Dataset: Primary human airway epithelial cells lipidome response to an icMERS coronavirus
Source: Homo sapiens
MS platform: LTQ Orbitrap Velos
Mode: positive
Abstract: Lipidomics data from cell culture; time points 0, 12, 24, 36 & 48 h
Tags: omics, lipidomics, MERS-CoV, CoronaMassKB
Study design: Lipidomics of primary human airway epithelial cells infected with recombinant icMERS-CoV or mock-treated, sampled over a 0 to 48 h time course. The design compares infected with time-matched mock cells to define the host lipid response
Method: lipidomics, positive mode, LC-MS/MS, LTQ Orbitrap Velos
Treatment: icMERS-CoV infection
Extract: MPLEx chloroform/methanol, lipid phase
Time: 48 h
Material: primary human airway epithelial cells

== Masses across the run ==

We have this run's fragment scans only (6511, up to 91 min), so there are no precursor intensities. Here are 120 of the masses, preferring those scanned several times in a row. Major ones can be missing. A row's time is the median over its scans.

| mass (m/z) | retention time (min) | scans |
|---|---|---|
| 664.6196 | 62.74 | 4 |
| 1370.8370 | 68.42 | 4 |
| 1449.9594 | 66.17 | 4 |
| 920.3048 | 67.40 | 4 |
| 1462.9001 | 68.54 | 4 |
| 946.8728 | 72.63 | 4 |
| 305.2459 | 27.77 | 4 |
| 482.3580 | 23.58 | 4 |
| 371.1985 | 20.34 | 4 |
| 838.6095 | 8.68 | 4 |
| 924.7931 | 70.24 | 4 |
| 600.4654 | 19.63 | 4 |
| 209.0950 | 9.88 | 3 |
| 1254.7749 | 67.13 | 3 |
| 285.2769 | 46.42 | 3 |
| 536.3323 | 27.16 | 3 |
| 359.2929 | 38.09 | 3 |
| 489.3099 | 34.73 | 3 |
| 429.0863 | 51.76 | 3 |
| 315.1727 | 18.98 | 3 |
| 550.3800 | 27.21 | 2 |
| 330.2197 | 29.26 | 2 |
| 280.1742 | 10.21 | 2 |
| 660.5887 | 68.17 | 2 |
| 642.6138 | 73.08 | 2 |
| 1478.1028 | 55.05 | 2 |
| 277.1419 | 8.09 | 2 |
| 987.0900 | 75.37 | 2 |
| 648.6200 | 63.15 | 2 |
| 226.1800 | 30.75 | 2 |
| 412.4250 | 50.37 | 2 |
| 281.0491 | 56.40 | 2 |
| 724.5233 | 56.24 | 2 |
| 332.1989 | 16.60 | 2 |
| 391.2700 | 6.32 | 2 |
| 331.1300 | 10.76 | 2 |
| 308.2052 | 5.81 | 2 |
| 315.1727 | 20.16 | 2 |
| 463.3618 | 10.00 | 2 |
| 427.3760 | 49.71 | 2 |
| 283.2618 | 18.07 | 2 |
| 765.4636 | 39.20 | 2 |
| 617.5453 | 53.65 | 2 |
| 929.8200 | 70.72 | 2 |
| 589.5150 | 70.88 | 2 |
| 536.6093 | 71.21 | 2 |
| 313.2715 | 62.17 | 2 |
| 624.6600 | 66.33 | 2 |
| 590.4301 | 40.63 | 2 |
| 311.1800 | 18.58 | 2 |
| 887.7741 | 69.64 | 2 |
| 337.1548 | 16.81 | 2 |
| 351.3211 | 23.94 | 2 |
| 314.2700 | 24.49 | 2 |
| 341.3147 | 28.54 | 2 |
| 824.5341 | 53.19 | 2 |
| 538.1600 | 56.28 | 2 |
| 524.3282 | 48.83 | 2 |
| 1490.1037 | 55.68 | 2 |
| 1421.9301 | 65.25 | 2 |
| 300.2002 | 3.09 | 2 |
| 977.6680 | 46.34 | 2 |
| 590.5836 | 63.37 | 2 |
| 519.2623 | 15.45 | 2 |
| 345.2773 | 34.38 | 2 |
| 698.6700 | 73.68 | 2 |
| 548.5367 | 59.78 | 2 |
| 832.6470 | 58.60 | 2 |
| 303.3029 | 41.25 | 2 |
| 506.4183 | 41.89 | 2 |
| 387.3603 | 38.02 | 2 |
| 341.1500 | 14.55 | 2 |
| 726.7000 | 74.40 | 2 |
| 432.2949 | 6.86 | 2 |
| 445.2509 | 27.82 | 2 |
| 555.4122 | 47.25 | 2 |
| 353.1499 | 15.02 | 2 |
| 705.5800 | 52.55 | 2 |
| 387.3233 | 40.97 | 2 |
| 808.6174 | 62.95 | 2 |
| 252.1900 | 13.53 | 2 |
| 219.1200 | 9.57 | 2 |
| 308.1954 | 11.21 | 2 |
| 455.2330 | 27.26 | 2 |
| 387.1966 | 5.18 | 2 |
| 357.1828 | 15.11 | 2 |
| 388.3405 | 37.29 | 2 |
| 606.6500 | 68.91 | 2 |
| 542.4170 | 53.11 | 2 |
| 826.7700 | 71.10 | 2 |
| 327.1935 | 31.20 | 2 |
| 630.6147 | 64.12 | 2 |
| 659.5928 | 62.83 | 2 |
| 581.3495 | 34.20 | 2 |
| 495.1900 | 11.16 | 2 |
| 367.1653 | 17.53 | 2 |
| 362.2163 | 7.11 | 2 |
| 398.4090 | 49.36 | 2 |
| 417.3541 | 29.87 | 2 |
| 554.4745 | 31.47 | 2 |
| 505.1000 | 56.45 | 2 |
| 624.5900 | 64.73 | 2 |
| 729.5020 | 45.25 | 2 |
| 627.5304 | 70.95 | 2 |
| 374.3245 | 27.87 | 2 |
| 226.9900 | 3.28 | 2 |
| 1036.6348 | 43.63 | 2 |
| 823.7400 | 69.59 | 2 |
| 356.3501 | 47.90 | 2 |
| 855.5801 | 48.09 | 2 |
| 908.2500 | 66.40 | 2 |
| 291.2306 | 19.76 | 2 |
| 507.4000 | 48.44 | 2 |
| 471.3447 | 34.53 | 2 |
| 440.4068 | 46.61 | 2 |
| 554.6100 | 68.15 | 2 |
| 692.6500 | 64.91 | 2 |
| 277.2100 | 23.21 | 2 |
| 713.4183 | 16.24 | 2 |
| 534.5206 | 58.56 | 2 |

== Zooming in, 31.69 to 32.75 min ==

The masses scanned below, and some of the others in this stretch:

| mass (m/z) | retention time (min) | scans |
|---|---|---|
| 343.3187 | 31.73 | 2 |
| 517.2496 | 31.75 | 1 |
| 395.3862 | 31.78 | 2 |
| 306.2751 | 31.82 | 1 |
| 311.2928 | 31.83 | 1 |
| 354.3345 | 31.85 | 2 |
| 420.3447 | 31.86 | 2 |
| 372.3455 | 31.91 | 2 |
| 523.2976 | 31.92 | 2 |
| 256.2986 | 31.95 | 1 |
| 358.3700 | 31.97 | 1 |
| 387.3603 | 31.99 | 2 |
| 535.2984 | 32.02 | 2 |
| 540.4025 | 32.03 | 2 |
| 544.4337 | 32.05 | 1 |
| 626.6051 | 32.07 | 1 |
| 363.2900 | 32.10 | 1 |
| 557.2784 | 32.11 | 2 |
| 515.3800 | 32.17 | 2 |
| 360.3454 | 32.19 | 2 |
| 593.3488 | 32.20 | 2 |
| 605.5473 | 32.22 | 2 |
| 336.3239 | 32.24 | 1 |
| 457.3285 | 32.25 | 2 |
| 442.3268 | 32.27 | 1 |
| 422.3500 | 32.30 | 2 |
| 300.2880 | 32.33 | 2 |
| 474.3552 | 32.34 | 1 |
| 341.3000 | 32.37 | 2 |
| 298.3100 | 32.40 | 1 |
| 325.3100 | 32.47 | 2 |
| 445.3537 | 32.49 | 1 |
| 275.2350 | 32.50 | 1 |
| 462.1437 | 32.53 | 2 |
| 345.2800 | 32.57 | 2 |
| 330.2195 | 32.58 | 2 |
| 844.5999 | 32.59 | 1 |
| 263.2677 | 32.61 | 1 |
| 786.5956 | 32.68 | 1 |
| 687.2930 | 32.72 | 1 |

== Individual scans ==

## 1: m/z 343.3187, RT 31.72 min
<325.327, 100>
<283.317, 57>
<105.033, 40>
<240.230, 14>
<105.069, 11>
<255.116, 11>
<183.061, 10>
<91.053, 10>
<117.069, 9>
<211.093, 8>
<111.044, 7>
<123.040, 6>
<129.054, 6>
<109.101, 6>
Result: Ion formula C21H43O3+; adduct and structure open. This scan alone may not settle the call.

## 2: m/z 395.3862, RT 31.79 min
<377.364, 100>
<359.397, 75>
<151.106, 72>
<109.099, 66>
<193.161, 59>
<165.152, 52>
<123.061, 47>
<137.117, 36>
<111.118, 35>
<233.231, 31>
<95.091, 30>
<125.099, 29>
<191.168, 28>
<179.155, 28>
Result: Ion formula C26H51O2+; adduct and structure open. This scan alone may not settle the call. Much of the strong signal is not assigned to this ion.

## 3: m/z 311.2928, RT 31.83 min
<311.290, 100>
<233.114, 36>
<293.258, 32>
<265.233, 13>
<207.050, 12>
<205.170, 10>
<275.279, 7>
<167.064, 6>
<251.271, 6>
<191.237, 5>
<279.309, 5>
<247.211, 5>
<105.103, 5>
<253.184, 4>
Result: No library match. No confident formula. Losses from the precursor: C2H4O2 to 251.271.

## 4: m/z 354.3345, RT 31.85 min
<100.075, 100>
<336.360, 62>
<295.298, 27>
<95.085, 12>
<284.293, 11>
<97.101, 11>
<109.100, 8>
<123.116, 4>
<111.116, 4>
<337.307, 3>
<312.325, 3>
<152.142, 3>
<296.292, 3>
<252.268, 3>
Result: Best ion formula, uncertain: C22H44NO2+. Confidence 0.62.
Peak formulas, by exact mass: 95.085 C7H11+; 97.101 C7H13+; 100.075 C5H10NO+; 109.100 C8H13+; 123.116 C9H15+; 284.293 C18H38NO+ (C4H6O lost); 295.298 C20H39O+ (C2H5NO lost)

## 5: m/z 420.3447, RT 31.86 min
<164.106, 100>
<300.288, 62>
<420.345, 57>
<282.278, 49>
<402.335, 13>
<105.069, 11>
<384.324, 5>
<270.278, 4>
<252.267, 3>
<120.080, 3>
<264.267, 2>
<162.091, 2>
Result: Likely formula C26H45NO3 ([M+H]+, ion C26H46NO3+). Confidence 0.76.
Peak formulas, by exact mass: 105.069 C8H9+; 164.106 C10H14NO+; 270.278 C17H36NO+; 282.278 C18H36NO+; 300.288 C18H38NO2+; 384.324 C26H42NO+ (2 H2O lost); 402.335 C26H44NO2+ (H2O lost); 420.345 C26H46NO3+ precursor

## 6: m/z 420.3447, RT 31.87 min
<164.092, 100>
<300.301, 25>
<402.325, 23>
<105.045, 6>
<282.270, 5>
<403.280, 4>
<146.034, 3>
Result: Ion formula C26H46NO3+; adduct and structure open. This scan alone may not settle the call. Much of the strong signal is not assigned to this ion.

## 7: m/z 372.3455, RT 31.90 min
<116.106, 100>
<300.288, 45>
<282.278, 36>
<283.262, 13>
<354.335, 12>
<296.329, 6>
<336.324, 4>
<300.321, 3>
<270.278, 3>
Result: Likely formula C22H45NO3 ([M+H]+, ion C22H46NO3+). Confidence 0.93.
Peak formulas, by exact mass: 116.106 C6H14NO+; 282.278 C18H36NO+ (C4H10O2 lost); 283.262 C18H35O2+ (C4H11NO lost); 296.329 C20H42N+ (C2H4O3 lost); 300.288 C18H38NO2+ (C4H8O lost); 336.324 C22H42NO+ (2 H2O lost); 354.335 C22H44NO2+ (H2O lost)

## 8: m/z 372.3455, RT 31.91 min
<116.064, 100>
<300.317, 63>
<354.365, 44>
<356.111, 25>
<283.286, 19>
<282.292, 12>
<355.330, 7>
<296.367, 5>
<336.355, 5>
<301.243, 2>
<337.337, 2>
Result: Best ion formula, uncertain: C22H46NO3+. This scan alone may not settle the call.

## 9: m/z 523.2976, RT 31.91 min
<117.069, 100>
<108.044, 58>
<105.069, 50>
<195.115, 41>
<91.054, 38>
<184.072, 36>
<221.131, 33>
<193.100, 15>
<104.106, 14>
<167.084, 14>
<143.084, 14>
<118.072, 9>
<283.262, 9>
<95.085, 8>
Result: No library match. Candidate ion formulas, none certain: C27H43N2O8+, score 0.14. Small ions: 143.084 C11H11+, 117.069 C9H9+, 105.069 C8H9+, 104.106 C5H14NO+, 95.085 C7H11+, 91.054 C7H7+.

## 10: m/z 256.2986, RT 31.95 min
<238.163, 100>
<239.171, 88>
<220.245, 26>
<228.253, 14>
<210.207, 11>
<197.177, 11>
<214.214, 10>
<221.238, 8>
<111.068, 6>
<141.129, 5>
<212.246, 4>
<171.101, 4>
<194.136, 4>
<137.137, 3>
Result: Best ion formula, uncertain: C17H38N+. Much of the strong signal is not assigned to this ion.

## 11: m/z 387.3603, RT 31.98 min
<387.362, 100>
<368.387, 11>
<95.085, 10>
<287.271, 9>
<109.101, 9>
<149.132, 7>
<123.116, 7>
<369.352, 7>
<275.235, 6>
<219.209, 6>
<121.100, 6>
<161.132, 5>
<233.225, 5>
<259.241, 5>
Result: Likely formula C27H46O ([M+H]+, ion C27H47O+). Confidence 0.85. Likely class: Steroids and steroid derivatives.
Peak formulas, by exact mass: 95.085 C7H11+; 109.101 C8H13+; 121.100 C9H13+; 123.116 C9H15+; 149.132 C11H17+; 161.132 C12H17+; 219.209 C16H27+; 233.225 C17H29+; 259.241 C19H31+; 275.235 C19H31O+; 287.271 C21H35+; 387.362 C27H47O+ precursor
Possible structures for C27H46O [M+H]+ (probability): CC(C)CCCC(C)C1CCC2C3CCC4CC(O)CCC4(C)C3=CCC12C, p=0.11; not listed, p=0.89

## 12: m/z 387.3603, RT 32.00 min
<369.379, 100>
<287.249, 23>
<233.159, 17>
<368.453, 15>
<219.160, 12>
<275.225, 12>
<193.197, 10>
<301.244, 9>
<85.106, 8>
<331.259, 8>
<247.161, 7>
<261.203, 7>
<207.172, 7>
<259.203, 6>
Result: Ion formula C27H47O+; adduct and structure open. This scan alone may not settle the call. Much of the strong signal is not assigned to this ion.

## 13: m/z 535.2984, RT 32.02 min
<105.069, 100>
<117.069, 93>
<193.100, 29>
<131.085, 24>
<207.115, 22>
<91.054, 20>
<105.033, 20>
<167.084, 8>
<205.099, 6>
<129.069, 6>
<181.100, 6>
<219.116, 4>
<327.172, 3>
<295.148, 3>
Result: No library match. Candidate ion formulas, none certain: C28H43N2O8+, score 0.21. Small ions: 131.085 C10H11+, 129.069 C10H9+, 117.069 C9H9+, 105.069 C8H9+, 91.054 C7H7+.

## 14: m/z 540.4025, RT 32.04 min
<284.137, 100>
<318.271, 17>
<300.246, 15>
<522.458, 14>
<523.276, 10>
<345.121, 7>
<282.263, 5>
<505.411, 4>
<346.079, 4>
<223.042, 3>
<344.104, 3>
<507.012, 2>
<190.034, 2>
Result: Best ion formula, uncertain: C34H54NO4+. This scan alone may not settle the call. Much of the strong signal is not assigned to this ion.

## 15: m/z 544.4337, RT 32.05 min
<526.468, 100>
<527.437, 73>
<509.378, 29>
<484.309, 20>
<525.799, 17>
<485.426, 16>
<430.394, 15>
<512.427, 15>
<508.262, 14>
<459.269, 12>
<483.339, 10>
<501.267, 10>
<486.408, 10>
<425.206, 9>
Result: Best ion formula, uncertain: C34H58NO4+. This scan alone may not settle the call.

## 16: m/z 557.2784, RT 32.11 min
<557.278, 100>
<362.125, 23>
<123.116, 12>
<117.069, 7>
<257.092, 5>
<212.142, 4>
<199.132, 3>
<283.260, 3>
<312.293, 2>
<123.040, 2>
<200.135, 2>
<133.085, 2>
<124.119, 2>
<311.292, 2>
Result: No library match. No confident formula. Small ions: 123.116 C9H15+, 117.069 C9H9+.

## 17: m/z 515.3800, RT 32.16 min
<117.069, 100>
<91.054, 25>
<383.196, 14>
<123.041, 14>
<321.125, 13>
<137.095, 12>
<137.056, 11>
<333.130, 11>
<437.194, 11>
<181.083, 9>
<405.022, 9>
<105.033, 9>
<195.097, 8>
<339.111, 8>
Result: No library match. Candidate ion formulas, none certain: C27H57NaO5P+, score 0.61. If right, neutral C27H57O5P, [M+Na]+. Under C27H57NaO5P+: assigned ions: 137.095 C9H13O+, 117.069 C9H9+, 105.033 C7H5O+, 91.054 C7H7+.

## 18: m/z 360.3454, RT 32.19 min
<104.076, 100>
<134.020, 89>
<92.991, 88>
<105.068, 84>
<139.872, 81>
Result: Best ion formula, uncertain: C21H46NO3+.

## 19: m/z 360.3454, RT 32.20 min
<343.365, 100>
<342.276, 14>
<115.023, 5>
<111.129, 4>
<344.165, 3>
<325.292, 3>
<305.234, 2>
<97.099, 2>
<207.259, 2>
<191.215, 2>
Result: Best ion formula, uncertain: C21H46NO3+. Much of the strong signal is not assigned to this ion.

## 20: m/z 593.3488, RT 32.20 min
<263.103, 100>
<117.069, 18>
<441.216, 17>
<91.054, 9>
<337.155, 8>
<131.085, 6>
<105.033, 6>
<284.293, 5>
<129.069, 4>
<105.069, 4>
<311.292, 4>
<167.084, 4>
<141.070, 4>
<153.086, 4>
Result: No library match. No confident formula. Small ions: 131.085 C10H11+, 117.069 C9H9+, 91.054 C7H7+.

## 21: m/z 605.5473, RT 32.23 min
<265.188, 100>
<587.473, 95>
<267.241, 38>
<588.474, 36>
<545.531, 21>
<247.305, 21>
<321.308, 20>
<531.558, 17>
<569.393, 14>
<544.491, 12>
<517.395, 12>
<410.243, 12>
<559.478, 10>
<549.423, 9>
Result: Ion formula C39H73O4+; adduct and structure open. This scan alone may not settle the call.

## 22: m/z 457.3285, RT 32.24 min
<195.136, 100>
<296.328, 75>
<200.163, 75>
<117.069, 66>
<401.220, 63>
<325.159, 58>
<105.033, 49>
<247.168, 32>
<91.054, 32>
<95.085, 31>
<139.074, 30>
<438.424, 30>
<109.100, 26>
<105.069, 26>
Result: Best ion formula, uncertain: C29H45O4+.

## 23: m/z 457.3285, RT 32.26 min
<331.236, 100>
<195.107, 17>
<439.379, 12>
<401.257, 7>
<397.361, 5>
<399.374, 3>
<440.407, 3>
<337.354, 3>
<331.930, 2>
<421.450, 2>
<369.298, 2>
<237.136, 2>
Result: Best ion formula, uncertain: C29H45O4+. This scan alone may not settle the call. Much of the strong signal is not assigned to this ion.

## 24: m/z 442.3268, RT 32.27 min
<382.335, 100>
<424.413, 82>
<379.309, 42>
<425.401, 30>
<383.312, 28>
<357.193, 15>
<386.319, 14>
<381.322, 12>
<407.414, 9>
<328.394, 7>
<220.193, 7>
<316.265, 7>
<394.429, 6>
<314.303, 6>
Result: Best ion formula, uncertain: C26H45NNaO3+. Another ion of the same compound would help confirm this.

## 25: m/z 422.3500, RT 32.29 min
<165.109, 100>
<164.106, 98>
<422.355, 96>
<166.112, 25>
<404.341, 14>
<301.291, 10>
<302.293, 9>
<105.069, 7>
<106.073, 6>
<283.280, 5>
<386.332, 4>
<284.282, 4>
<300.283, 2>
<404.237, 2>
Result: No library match. No confident formula. Losses from the precursor: H2O to 404.341. Small ions: 105.069 C8H9+.

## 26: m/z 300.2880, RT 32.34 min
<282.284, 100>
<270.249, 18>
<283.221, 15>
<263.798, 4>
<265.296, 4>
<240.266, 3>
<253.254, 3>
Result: Ion formula C18H38NO2+; adduct and structure open. Much of the strong signal is not assigned to this ion.

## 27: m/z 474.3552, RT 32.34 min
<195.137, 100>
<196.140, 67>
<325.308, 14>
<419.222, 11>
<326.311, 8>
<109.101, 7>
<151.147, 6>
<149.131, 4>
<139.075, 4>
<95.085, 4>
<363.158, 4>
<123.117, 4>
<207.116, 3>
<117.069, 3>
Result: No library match. No confident formula. Small ions: 151.147 C11H19+, 109.101 C8H13+.

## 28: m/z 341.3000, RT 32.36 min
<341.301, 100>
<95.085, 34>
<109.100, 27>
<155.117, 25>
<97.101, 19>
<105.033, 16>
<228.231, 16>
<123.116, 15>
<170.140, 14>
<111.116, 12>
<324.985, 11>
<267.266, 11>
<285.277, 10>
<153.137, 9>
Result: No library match. No confident formula. Small ions: 123.116 C9H15+, 111.116 C8H15+, 109.100 C8H13+, 97.101 C7H13+, 95.085 C7H11+.

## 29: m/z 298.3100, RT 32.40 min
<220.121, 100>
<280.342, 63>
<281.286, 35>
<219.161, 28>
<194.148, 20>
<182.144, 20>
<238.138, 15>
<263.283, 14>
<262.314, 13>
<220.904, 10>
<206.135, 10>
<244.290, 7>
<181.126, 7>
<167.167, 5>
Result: Best ion formula, uncertain: C19H40NO+. This scan alone may not settle the call.

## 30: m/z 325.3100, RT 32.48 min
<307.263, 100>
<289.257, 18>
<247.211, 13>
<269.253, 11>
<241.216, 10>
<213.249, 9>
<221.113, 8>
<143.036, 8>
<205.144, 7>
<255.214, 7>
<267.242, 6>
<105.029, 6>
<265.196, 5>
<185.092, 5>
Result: Ion formula C21H41O2+; adduct and structure open. This scan alone may not settle the call. Much of the strong signal is not assigned to this ion.

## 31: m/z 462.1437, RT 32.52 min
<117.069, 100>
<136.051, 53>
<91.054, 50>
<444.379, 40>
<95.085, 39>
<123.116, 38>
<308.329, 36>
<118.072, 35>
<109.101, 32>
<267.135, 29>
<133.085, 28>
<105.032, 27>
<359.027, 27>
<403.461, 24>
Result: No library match. No confident formula. Small ions: 133.085 C6H13O3+, 123.116 C9H15+, 117.069 C9H9+, 109.101 C8H13+, 95.085 C7H11+, 91.054 C7H7+.

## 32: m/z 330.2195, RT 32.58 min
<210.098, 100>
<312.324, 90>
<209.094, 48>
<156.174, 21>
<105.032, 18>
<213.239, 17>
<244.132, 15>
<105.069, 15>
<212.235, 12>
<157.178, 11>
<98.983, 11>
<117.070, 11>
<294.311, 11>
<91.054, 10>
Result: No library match. No confident formula. Small ions: 156.174 C10H22N+, 117.070 C9H9+, 105.069 C8H9+, 91.054 C7H7+.

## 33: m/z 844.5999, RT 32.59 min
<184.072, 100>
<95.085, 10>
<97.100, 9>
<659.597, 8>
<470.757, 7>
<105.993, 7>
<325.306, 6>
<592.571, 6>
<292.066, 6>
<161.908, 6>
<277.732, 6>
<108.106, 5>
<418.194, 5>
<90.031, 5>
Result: Likely formula C46H86NO10P ([M+H]+, ion C46H87NO10P+). Confidence 0.77. Likely class: Glycerophospholipids.
Peak formulas, by exact mass: 95.085 C7H11+; 97.100 C7H13+; 184.072 C5H15NO4P+; 659.597 C43H79O4+

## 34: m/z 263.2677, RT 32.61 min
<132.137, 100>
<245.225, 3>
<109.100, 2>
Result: Best ion formula, uncertain: C14H35N2O2+. Confidence 0.74.
Peak formulas, by exact mass: 132.137 C7H18NO+

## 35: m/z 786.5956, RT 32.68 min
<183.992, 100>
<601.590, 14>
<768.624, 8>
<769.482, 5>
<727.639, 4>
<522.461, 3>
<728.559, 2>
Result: Best ion formula, uncertain: C44H85NO8P+.

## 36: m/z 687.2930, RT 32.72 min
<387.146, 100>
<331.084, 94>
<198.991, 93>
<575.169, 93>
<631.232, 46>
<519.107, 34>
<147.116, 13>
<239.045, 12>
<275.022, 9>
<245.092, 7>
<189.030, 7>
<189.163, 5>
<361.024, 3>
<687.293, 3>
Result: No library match. No confident formula. Losses from the precursor: C4H8 to 631.232. Small ions: 147.116 C11H15+.

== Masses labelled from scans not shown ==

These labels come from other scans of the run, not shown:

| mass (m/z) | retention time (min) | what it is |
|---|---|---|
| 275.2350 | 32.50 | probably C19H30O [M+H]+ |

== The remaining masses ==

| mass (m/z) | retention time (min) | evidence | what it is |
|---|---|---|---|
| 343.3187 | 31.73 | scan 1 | probably C21H43O3+ |
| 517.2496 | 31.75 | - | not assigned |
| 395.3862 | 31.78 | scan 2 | probably C26H51O2+ (the spectrum may be mixed) |
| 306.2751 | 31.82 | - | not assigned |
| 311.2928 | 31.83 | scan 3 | not assigned |
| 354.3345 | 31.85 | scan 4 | tentatively C22H44NO2+ |
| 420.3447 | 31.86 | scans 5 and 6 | probably C26H45NO3 [M+H]+ |
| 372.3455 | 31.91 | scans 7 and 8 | probably C22H45NO3 [M+H]+ |
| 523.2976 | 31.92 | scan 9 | not assigned |
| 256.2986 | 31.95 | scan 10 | tentatively C17H38N+ (the spectrum may be mixed) |
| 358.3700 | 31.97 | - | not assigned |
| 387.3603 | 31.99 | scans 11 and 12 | probably C27H46O [M+H]+ |
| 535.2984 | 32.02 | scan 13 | not assigned |
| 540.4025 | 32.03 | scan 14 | tentatively C34H54NO4+ (the spectrum may be mixed) |
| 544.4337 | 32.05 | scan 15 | tentatively C34H58NO4+ |
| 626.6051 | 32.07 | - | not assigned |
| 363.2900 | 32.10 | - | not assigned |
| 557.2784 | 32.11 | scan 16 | not assigned |
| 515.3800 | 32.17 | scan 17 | not assigned |
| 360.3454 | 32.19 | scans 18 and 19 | tentatively C21H46NO3+ |
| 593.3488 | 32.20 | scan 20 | not assigned |
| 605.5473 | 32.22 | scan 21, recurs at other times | probably C39H73O4+ (perhaps background, or a peak's tail) |
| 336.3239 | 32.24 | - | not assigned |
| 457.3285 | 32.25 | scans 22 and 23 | tentatively C29H45O4+ |
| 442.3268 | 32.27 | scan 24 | tentatively C26H45NNaO3+ |
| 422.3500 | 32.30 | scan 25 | not assigned |
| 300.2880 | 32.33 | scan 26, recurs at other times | probably C18H38NO2+ (the spectrum may be mixed) (perhaps background, or a peak's tail) |
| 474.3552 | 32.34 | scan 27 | not assigned |
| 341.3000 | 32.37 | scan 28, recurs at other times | not assigned (perhaps background, or a peak's tail) |
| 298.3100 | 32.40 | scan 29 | tentatively C19H40NO+ |
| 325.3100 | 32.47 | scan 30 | probably C21H41O2+ (the spectrum may be mixed) |
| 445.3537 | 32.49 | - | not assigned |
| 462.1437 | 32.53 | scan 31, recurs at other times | not assigned (perhaps background, or a peak's tail) |
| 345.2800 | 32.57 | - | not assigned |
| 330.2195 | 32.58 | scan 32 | not assigned |
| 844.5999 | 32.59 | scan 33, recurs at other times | probably C46H86NO10P [M+H]+ (perhaps background, or a peak's tail) |
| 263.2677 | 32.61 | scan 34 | tentatively C14H35N2O2+ |
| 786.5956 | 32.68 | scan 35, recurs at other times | tentatively C44H85NO8P+ (perhaps background, or a peak's tail) |
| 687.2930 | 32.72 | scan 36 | not assigned |